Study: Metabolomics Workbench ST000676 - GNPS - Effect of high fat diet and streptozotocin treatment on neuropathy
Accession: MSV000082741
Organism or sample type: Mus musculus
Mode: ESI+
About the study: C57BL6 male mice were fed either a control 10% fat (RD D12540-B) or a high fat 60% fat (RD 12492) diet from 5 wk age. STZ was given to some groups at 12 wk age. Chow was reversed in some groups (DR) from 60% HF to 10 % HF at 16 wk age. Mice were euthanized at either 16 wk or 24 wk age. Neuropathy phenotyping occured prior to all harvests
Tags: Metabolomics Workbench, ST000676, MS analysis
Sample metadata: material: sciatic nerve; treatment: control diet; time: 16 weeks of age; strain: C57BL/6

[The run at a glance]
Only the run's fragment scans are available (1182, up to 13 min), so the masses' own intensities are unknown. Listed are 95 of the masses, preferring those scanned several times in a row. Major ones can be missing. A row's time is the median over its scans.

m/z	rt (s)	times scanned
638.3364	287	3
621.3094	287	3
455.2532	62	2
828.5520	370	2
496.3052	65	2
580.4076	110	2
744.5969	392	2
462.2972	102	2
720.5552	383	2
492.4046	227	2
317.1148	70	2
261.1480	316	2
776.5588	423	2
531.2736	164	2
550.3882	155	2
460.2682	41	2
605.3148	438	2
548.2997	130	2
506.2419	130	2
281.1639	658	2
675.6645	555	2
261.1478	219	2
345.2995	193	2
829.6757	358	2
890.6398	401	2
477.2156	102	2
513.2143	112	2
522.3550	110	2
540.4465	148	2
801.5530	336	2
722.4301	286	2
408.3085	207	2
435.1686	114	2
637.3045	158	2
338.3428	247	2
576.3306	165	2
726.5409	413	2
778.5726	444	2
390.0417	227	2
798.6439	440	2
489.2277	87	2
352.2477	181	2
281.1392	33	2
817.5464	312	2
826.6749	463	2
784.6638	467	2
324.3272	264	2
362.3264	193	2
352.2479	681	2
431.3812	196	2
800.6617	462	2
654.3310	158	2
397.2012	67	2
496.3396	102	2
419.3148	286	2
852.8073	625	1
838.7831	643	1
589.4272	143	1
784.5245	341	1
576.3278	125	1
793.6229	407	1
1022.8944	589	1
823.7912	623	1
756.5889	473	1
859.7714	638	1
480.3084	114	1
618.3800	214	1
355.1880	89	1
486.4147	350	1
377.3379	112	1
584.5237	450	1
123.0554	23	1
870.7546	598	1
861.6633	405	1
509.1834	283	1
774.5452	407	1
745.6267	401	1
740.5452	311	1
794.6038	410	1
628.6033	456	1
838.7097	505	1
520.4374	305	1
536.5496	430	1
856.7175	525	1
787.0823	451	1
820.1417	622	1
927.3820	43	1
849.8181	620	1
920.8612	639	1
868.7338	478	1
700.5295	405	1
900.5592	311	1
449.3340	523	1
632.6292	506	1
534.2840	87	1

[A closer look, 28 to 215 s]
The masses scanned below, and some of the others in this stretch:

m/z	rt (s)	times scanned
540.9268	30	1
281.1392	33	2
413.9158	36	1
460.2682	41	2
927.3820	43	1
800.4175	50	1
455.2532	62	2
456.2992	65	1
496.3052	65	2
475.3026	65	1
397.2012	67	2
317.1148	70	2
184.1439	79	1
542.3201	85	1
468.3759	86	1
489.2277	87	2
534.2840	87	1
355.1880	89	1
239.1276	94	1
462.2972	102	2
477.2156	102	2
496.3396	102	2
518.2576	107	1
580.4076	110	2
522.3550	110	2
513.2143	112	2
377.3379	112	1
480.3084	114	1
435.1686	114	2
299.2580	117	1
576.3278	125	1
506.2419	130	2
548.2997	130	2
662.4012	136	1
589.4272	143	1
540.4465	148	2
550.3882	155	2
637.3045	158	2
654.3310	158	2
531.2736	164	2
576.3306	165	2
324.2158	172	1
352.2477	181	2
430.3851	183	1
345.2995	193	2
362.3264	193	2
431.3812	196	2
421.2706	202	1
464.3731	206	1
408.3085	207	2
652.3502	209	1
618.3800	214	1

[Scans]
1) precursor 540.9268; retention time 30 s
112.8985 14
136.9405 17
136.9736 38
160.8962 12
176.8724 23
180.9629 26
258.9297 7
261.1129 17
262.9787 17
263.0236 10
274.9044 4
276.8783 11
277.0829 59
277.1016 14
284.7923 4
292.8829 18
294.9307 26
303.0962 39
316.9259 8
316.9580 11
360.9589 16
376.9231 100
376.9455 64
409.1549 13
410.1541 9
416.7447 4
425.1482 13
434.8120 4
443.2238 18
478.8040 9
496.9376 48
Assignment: Reads as inorganic or metal-containing ion. (p = 0.65)

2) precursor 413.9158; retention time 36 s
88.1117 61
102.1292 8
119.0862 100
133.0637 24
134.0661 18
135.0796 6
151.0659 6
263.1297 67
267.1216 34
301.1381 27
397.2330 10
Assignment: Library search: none. No confident formula. By mass alone: 119.0862 C9H11+, 88.1117 C5H14N+.

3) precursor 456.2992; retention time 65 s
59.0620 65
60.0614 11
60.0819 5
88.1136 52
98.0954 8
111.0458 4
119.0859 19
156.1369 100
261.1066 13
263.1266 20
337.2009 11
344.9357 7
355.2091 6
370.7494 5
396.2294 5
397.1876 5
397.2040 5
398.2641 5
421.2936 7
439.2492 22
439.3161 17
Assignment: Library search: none. No confident formula. By mass alone: 119.0859 C9H11+, 98.0954 C6H12N+.

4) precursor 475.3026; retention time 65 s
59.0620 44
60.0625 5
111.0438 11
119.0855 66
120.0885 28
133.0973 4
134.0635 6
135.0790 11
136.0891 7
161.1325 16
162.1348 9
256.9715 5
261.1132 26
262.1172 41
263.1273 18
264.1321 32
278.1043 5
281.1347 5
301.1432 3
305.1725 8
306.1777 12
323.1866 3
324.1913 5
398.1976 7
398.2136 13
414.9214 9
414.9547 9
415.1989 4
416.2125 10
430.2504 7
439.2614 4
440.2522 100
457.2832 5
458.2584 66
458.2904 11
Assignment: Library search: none. No confident formula. By mass alone: 161.1325 C12H17+, 119.0855 C9H11+.

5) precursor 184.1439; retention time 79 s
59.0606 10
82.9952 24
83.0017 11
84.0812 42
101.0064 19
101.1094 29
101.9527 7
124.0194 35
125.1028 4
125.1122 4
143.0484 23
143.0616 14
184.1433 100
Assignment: Tentative composition C9H18N3O+. The call may need more than this one scan.

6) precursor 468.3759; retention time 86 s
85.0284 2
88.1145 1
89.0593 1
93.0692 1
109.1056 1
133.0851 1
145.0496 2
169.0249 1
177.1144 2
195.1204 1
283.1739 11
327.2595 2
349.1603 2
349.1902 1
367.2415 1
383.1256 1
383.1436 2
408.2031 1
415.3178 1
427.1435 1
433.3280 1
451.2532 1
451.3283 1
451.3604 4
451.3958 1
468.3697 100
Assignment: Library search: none. No confident formula. By mass alone: 93.0692 C7H9+, 89.0593 C4H9O2+, 85.0284 C4H5O2+.

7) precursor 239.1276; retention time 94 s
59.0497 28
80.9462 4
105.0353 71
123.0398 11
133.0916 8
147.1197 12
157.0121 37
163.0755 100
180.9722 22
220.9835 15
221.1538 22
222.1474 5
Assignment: Ion formula C13H19O4+; adduct and structure open. This scan alone may not settle the call.

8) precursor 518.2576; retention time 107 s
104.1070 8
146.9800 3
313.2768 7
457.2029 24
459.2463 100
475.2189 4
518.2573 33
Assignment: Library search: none. Formula candidates: C24H40NO11+, score 0.35. By mass alone: 104.1070 C5H14NO+.

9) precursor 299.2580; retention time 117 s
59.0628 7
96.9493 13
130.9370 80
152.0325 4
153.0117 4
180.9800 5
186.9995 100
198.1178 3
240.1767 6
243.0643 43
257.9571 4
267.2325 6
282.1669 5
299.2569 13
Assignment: Tentative composition C18H35O3+. This ion alone may not settle the call. Some main peaks are unassigned, so the spectrum may be mixed.

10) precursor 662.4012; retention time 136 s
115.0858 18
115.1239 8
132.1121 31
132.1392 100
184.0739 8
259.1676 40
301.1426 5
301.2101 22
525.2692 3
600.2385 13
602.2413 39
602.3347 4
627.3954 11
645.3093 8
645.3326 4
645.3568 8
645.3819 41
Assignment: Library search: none. No confident formula. By mass alone: 132.1121 C5H14N3O+, 115.0858 C5H11N2O+.

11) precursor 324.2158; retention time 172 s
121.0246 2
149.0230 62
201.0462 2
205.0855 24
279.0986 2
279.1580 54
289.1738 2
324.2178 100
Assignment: Ion formula C18H30NO4+; adduct and structure open. This scan alone may not settle the call. (p = 0.96).
Fragment ions:
  m/z 324.2178 C18H30NO4+ precursor
  m/z 279.1580 C16H23O4+ (loss of C2H7N)
  m/z 149.0230 C8H5O3+

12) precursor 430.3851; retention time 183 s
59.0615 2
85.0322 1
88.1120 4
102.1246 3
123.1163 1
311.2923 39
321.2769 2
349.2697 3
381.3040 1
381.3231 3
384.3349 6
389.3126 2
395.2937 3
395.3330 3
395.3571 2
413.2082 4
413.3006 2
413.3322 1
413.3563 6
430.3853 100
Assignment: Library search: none. No confident formula. Losses from the precursor: NH3 to 413.3563. By mass alone: 88.1120 C5H14N+.

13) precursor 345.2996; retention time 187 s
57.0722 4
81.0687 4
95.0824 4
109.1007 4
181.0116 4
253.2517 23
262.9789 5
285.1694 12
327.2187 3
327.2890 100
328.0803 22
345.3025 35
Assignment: Ion formula C20H41O4+; adduct and structure open. This scan alone may not settle the call. (p = 0.95).
Fragment ions:
  m/z 345.3025 C20H41O4+ precursor
  m/z 327.2890 C20H39O3+ (loss of H2O)
  m/z 253.2517 C17H33O+ (loss of C3H8O3)
  m/z 81.0687 C6H9+

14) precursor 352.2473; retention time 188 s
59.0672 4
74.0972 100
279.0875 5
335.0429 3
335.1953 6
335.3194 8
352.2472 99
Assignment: Ion formula C20H34NO4+; adduct and structure open. This scan alone may not settle the call. (p = 0.95).
Fragment ions:
  m/z 352.2472 C20H34NO4+ precursor
  m/z 74.0972 C4H12N+

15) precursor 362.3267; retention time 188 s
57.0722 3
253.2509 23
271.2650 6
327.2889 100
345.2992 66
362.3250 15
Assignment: Likely the lipid MG 17:0 (C20H40O4, [M+NH4]+). (p = 0.83).
Fragment ions:
  m/z 362.3250 C20H44NO4+ precursor
  m/z 345.2992 C20H41O4+ (loss of NH3)
  m/z 327.2889 C20H39O3+ (loss of H2O + NH3)
  m/z 253.2509 C17H33O+

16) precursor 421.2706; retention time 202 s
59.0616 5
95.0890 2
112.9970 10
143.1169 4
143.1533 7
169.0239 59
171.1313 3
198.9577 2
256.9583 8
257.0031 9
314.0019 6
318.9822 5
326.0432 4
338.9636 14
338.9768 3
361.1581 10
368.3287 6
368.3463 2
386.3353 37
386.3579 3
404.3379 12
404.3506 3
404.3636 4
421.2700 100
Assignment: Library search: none. No confident formula. By mass alone: 169.0239 C6H5N2O4+, 143.1533 C8H19N2+.

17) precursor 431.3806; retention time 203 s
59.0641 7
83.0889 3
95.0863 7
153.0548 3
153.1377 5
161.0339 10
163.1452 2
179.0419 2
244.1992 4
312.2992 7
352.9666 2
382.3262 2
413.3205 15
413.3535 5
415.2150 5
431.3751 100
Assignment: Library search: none. No confident formula. By mass alone: 153.1377 C9H17N2+, 153.0548 C8H9O3+, 95.0863 C7H11+.

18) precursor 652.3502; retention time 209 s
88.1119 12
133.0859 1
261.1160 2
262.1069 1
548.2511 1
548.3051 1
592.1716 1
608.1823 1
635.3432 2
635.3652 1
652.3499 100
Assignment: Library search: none. Formula candidates: C34H54NO9S+, score 0.10. By mass alone: 133.0859 C6H13O3+, 88.1119 C5H14N+.

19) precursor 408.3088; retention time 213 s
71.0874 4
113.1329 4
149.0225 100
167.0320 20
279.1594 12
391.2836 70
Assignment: C24H42NO4+; most likely C24H38O4 as [M+NH4]+. No structure assigned. (p = 0.87). Likely class: Benzene and substituted derivatives.
Fragment ions:
  m/z 391.2836 C24H39O4+ (loss of NH3)
  m/z 279.1594 C16H23O4+ (loss of C8H19N)
  m/z 149.0225 C8H5O3+

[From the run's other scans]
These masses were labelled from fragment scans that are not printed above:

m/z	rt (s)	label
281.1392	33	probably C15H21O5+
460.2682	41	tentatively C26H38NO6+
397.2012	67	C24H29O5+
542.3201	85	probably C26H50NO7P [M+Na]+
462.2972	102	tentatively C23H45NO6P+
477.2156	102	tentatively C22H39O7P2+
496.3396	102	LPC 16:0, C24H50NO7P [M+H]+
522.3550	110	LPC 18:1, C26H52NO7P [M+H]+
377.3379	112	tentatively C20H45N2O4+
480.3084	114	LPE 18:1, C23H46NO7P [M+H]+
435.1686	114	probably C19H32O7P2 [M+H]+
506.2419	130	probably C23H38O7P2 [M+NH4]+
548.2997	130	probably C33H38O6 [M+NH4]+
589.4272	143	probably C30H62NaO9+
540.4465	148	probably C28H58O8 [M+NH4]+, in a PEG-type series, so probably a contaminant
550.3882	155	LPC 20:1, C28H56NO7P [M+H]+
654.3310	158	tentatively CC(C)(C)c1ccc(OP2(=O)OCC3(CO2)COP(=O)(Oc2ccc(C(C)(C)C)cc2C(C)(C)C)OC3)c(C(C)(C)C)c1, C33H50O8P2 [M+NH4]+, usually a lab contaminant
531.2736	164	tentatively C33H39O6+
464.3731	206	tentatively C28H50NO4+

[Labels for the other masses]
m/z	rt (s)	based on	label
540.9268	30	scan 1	probably an inorganic or metal-containing ion
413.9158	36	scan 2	unknown
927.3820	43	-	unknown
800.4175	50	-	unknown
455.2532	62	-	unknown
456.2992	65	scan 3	unknown
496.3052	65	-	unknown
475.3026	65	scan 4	unknown
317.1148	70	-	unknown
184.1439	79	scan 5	tentatively C9H18N3O+
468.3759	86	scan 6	unknown
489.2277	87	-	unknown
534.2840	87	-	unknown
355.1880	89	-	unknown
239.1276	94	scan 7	probably C13H19O4+
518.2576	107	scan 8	unknown
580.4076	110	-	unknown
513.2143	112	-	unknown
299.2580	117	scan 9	tentatively C18H35O3+ (the spectrum may be mixed)
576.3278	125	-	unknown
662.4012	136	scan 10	unknown
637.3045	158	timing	probably [M+H]+ of the molecule that gives 654.3310 (C33H50O8P2), usually a lab contaminant
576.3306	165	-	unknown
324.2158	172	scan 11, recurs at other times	probably C18H30NO4+ (perhaps background, or a peak's tail)
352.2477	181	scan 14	probably C20H34NO4+
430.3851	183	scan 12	unknown
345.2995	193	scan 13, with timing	probably [M+H]+ of the molecule that gives 362.3264 (likely MG 17:0)
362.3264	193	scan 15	likely MG 17:0, C20H40O4 [M+NH4]+
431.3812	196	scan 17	unknown
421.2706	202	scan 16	unknown
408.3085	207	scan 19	probably C24H38O4 [M+NH4]+
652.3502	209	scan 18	unknown
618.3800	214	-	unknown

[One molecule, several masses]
- At 158 s, 2 masses probably come from one molecule, tentatively CC(C)(C)c1ccc(OP2(=O)OCC3(CO2)COP(=O)(Oc2ccc(C(C)(C)C)cc2C(C)(C)C)OC3)c(C(C)(C)C)c1 (C33H50O8P2), usually a lab contaminant: 654.3310 [M+NH4]+ and 637.3045 [M+H]+.
- At 193 s, 2 masses probably come from one molecule, likely MG 17:0 (C20H40O4): 362.3264 [M+NH4]+ and 345.2995 [M+H]+.